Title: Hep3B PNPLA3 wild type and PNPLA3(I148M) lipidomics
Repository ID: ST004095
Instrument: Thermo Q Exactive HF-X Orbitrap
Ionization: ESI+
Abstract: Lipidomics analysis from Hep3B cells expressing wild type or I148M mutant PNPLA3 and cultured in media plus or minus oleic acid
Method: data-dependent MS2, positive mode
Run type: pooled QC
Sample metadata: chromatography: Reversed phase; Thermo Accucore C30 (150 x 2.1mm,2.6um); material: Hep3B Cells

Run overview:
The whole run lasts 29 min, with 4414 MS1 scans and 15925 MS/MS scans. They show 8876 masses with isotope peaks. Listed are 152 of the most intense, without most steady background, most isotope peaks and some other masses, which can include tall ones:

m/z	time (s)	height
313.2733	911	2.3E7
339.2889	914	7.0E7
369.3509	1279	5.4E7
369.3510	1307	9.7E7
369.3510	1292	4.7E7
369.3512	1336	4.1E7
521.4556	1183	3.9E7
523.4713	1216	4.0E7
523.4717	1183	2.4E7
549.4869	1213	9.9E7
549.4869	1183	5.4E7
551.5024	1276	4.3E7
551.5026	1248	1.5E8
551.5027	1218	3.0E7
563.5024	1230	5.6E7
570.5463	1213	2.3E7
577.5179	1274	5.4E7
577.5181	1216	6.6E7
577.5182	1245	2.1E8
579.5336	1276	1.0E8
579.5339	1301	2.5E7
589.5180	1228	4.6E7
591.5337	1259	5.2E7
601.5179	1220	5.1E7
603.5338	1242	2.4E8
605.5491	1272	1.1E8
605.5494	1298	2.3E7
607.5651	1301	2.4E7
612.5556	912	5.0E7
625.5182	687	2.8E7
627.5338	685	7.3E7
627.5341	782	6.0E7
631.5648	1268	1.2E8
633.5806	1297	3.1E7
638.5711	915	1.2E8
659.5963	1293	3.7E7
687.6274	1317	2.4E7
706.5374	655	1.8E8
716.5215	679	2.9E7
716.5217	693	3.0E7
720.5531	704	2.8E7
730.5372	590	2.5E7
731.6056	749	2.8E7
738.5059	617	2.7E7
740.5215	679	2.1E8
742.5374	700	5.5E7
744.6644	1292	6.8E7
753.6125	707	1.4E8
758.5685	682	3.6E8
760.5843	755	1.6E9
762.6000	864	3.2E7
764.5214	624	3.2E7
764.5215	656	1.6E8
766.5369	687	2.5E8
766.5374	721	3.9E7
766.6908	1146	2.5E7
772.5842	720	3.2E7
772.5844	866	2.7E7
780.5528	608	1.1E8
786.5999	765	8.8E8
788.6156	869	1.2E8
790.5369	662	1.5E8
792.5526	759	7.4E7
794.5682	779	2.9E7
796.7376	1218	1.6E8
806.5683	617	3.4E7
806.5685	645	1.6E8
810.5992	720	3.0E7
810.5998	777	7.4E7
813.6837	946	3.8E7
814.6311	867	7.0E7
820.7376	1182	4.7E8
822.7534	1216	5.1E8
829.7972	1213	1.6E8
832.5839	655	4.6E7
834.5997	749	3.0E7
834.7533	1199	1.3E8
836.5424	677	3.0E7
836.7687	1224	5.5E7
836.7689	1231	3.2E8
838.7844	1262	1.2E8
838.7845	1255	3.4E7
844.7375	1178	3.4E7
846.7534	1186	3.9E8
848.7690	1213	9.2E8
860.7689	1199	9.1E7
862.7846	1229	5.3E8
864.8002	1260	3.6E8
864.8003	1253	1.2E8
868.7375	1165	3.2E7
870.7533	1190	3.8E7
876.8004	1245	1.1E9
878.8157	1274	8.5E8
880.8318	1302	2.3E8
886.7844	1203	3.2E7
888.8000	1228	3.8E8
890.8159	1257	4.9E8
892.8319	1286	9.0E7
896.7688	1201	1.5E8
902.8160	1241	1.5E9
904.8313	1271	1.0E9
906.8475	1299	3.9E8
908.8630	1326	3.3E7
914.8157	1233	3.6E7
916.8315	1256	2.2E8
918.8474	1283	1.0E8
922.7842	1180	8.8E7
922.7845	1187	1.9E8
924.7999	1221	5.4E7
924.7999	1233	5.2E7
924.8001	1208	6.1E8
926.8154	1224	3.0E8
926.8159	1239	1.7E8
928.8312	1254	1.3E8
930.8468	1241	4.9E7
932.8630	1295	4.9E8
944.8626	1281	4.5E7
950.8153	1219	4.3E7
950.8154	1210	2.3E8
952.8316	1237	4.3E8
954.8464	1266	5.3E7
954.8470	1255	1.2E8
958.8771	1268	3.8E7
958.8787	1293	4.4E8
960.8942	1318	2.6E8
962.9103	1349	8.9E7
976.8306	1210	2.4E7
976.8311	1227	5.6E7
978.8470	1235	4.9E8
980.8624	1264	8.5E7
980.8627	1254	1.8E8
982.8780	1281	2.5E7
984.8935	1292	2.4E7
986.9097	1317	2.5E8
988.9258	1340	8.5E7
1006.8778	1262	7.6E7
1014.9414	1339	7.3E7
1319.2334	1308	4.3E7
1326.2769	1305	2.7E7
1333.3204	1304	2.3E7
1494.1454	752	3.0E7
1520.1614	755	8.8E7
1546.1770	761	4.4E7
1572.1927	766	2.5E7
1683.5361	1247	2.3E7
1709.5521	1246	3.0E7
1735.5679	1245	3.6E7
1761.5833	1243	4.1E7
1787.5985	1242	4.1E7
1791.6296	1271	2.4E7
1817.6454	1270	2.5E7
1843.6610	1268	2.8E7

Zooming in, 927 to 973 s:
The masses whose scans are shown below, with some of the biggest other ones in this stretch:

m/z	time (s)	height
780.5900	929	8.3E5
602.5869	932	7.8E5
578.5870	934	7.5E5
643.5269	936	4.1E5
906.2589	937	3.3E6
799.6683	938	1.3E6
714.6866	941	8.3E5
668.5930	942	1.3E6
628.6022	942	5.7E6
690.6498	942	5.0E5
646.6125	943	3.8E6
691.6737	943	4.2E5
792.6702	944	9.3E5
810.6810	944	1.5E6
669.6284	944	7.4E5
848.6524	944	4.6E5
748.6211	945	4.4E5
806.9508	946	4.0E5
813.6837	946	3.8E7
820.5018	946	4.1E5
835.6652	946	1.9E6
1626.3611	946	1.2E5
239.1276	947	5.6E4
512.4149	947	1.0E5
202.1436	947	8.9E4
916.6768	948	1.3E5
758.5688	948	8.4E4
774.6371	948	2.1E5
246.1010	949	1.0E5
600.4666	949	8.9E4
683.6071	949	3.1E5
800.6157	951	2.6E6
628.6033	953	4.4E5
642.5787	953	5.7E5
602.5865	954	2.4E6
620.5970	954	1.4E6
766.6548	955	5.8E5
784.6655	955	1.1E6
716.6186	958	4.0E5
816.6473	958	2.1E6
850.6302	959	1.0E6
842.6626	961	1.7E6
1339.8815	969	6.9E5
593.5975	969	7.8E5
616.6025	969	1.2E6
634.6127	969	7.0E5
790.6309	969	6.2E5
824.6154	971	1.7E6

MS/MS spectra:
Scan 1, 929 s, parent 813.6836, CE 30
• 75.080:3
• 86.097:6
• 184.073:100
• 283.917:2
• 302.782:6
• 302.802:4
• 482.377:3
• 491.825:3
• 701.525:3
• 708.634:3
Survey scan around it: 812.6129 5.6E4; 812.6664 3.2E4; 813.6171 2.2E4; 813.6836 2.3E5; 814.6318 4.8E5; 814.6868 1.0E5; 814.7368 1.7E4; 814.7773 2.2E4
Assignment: Lipid: SM 42:2;O2 (C47H93N2O6P, [M+H]+).
Assigned peaks: 86.097 = C5H12N+; 184.073 = C5H15NO4P+

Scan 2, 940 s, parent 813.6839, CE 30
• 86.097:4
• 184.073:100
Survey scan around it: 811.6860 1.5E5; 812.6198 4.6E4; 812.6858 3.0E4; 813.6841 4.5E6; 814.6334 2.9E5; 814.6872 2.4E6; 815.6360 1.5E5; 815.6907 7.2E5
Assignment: Lipid SM 42:2;O2 (C47H93N2O6P, [M+H]+); chains and positions are not fixed. Estimated probability 0.97.
Assigned peaks: 86.097 = C5H12N+; 184.073 = C5H15NO4P+

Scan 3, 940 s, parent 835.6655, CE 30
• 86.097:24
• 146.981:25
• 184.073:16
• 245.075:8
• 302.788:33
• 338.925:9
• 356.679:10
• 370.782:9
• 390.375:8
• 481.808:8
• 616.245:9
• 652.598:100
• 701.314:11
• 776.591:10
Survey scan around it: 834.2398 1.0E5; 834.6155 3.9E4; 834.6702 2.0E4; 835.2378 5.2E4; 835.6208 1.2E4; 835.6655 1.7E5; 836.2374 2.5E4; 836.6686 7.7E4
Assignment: Comes out with scan 1, and together they fit one molecule, C47H93N2O6P, as [M+H]+ there and [M+Na]+ here. So this ion is probably C47H93N2NaO6P+.
Assigned peaks: 86.097 = C5H12N+; 146.981 = C2H5NaO4P+

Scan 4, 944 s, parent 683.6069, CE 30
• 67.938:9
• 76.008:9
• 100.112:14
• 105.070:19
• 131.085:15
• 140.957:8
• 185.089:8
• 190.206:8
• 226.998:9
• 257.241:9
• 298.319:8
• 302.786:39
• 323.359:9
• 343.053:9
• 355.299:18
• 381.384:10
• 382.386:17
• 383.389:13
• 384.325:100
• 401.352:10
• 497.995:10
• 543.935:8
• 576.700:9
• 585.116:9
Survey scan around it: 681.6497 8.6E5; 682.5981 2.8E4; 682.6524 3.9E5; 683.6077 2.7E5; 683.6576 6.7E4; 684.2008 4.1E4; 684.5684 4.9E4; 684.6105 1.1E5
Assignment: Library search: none. No formula scored well.

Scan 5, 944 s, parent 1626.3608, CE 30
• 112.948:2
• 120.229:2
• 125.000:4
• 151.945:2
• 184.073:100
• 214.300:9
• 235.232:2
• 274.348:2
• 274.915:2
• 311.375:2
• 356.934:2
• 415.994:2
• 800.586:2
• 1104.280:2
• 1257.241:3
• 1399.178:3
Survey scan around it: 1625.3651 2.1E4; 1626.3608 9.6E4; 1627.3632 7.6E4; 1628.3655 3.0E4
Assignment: This mass peaks at the same time as that of scan 1, and together they fit one molecule, C47H93N2O6P, as [M+H]+ there and [2M+H]+ here. Likely the lipid SM 42:2;O2 (C47H93N2O6P, [2M+H]+). Another ion of the same compound would help confirm this. Estimated probability 0.87.

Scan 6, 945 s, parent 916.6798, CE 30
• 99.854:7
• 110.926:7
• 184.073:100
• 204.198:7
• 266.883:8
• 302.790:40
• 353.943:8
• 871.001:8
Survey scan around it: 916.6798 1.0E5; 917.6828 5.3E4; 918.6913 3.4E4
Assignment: Lipid: PC 46:7 (C54H94NO8P, [M+H]+).
Assigned peaks: 184.073 = C5H15NO4P+

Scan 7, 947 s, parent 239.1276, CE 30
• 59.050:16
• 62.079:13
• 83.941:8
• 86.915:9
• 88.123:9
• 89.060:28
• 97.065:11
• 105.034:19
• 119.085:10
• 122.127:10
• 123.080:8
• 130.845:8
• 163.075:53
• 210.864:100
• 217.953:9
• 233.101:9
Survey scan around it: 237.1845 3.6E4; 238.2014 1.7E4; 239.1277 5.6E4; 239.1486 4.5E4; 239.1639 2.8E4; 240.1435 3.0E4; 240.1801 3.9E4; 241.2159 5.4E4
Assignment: Ion formula probably C13H19O4+. This spectrum alone may not be enough to confirm it. Estimated probability 0.84. The spectrum may be mixed.
Assigned peaks: 59.050 = C3H7O+ loss of C10H12O3; 89.060 = C4H9O2+ loss of C9H10O2; 97.065 = C6H9O+ loss of C7H10O3; 105.034 = C7H5O+ loss of C6H14O3; 119.085 = C9H11+ loss of C4H8O4; 123.080 = C8H11O+ loss of C5H8O3; 163.075 = C10H11O2+ loss of C3H8O2

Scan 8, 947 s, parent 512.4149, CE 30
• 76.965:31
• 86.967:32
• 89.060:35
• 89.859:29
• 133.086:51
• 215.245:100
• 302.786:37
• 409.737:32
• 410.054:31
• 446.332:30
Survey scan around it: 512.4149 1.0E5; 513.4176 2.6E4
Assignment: Ion formula probably C26H58NO8+. Much of the strong signal is not assigned to this ion.

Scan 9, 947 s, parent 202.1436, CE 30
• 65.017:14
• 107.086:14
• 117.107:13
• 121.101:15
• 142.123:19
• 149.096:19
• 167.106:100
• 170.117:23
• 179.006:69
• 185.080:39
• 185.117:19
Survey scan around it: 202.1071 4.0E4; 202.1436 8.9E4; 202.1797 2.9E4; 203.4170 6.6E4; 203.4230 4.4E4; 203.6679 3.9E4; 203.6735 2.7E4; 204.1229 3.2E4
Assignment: Ion formula C10H20NO3+; adduct and structure open. Estimated probability 0.98.
Assigned peaks: 107.086 = C8H11+; 121.101 = C9H13+; 149.096 = C10H13O+ loss of 2 H2O + NH3; 167.106 = C10H15O2+ loss of H2O + NH3; 170.117 = C9H16NO2+ loss of CH4O; 185.117 = C10H17O3+ loss of NH3

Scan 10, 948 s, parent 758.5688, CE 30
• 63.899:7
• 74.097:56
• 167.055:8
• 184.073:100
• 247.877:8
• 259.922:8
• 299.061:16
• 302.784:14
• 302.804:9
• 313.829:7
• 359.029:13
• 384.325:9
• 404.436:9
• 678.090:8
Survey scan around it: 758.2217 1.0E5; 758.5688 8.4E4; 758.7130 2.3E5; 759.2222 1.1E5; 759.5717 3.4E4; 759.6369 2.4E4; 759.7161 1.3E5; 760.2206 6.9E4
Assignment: Lipid PC 34:2 (C42H80NO8P, [M+H]+); chains and positions are not fixed. Estimated probability 1.00.
Assigned peaks: 74.097 = C4H12N+; 184.073 = C5H15NO4P+

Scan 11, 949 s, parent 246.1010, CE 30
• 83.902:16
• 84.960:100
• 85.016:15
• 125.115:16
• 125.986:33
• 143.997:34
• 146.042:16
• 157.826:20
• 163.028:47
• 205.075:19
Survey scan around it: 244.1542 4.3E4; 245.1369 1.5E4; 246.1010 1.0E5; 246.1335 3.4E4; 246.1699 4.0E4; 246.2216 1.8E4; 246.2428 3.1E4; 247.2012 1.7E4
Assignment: Reads as calcium adduct ion (CaC9H20NO4+). Estimated probability 0.51. The spectrum may be mixed.

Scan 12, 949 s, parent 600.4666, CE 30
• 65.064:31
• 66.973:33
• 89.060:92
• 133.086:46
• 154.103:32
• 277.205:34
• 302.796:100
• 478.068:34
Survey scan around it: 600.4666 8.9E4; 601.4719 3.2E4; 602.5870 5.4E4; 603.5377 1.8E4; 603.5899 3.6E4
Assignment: Ion formula probably C30H66NO10+. Much of the strong signal is not assigned to this ion.

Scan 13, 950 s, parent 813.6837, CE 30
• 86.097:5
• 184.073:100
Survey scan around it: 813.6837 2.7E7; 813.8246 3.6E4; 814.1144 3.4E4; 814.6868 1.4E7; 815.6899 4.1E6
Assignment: Lipid SM 42:2;O2 (C47H93N2O6P, [M+H]+); chains and positions are not fixed. Estimated probability 0.98.
Assigned peaks: 86.097 = C5H12N+; 184.073 = C5H15NO4P+

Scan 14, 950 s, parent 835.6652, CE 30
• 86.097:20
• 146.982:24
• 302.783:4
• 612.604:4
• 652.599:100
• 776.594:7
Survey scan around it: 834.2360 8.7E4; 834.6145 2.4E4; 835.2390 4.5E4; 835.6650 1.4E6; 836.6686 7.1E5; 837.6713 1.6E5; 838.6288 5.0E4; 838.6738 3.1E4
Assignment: This mass peaks at the same time as that of scan 1, and together they fit one molecule, C47H93N2O6P, as [M+H]+ there and [M+Na]+ here. So this ion is probably C47H93N2NaO6P+.

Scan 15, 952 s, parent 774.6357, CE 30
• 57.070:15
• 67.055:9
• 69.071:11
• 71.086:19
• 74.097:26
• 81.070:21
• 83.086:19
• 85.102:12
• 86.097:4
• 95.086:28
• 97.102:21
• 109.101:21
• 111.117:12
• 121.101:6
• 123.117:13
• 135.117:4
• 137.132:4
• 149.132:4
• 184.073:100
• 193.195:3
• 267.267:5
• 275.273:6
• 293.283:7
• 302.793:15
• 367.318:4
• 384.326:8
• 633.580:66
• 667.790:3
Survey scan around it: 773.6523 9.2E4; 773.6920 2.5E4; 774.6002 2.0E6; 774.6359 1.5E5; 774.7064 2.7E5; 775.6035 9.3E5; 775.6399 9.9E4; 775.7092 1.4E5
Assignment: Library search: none. No formula scored well. The spectrum may be mixed.

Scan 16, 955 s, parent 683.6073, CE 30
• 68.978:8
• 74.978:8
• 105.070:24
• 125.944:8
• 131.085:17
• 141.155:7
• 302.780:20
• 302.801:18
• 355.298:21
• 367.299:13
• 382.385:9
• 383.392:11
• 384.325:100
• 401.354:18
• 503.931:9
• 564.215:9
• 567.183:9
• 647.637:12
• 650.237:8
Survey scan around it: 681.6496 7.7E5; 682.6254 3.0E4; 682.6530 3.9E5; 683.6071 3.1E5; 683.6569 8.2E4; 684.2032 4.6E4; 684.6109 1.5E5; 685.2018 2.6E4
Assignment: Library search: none. No formula scored well.

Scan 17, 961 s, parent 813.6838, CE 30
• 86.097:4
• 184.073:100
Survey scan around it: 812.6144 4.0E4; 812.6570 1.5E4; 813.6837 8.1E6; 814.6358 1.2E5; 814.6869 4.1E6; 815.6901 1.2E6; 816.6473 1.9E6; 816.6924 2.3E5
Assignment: Ion C47H94N2O6P+, likely [M+H]+ of C47H93N2O6P; structure open. Estimated probability 0.99. Likely class: Sphingolipids.
Assigned peaks: 86.097 = C5H12N+; 184.073 = C5H15NO4P+

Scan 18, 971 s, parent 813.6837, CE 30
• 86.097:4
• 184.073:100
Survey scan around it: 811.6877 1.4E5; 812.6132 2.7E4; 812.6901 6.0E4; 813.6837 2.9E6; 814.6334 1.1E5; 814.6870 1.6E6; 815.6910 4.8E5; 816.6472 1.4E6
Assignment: Ion C47H94N2O6P+, likely [M+H]+ of C47H93N2O6P; structure open. Estimated probability 0.99.
Assigned peaks: 86.097 = C5H12N+; 184.073 = C5H15NO4P+

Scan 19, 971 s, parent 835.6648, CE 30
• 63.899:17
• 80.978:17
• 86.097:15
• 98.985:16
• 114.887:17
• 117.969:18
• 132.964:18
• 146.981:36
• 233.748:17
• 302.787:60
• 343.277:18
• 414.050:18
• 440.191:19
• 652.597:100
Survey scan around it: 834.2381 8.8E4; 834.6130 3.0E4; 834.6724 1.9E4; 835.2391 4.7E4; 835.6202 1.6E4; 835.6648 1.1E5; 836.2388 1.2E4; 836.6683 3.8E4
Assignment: This mass peaks at the same time as that of scan 1, and together they fit one molecule, C47H93N2O6P, as [M+H]+ there and [M+Na]+ here. Likely the lipid SM 42:2;O2 (C47H93N2O6P, [M+Na]+). This scan alone may not settle the call. Estimated probability 0.89.
Assigned peaks: 86.097 = C5H12N+; 117.969 = C2HNO3P+

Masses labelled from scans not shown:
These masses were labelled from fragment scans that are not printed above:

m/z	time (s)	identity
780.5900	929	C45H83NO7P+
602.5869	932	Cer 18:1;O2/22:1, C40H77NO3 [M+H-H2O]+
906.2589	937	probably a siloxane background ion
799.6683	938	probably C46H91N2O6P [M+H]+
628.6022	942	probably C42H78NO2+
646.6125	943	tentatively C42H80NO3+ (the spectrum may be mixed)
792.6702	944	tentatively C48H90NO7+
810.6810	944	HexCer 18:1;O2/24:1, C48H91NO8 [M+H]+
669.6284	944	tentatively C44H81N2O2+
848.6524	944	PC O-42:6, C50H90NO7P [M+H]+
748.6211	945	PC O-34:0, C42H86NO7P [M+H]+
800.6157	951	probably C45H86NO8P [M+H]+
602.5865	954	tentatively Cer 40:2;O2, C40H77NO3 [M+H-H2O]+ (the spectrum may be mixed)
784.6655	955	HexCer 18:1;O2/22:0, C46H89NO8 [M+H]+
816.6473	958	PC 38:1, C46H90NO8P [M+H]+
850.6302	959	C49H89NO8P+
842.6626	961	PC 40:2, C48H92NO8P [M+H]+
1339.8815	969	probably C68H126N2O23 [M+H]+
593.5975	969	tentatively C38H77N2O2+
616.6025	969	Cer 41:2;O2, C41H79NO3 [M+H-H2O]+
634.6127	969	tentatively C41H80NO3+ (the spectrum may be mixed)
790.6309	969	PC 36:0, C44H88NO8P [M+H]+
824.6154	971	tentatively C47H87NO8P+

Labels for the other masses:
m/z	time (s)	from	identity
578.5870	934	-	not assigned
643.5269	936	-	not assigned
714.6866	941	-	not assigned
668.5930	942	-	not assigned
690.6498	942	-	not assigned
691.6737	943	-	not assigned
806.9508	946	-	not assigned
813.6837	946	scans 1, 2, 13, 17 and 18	SM 42:2;O2, C47H93N2O6P [M+H]+
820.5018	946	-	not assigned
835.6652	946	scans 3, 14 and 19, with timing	probably [M+Na]+ of the molecule that gives 813.6837 (SM 42:2;O2)
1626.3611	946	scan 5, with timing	probably [2M+H]+ of the molecule that gives 813.6837 (SM 42:2;O2)
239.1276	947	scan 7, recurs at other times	tentatively C13H19O4+ (the spectrum may be mixed) (perhaps background, or a peak's tail)
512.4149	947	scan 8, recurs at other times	tentatively C26H58NO8+ (the spectrum may be mixed) (perhaps background, or a peak's tail)
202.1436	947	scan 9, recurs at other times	C10H20NO3+ (perhaps background, or a peak's tail)
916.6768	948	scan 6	PC 46:7, C54H94NO8P [M+H]+
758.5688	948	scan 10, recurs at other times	PC 34:2, C42H80NO8P [M+H]+ (perhaps background, or a peak's tail)
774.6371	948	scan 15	not assigned
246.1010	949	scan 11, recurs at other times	probably a calcium adduct ion (perhaps background, or a peak's tail)
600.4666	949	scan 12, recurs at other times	tentatively C30H66NO10+ (the spectrum may be mixed) (perhaps background, or a peak's tail)
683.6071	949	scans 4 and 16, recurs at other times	not assigned (perhaps background, or a peak's tail)
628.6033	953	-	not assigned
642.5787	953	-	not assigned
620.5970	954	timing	probably [M+H]+ of the molecule that gives 602.5865 (tentatively Cer 40:2;O2)
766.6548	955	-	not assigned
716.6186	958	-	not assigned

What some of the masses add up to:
- At 946 s, 3 masses probably come from one molecule, SM 42:2;O2 (C47H93N2O6P): 813.6837 [M+H]+, 835.6652 [M+Na]+ and 1626.3611 [2M+H]+.
- At 954 s, 2 masses probably come from one molecule, tentatively Cer 40:2;O2 (C40H77NO3): 602.5865 [M+H-H2O]+ and 620.5970 [M+H]+.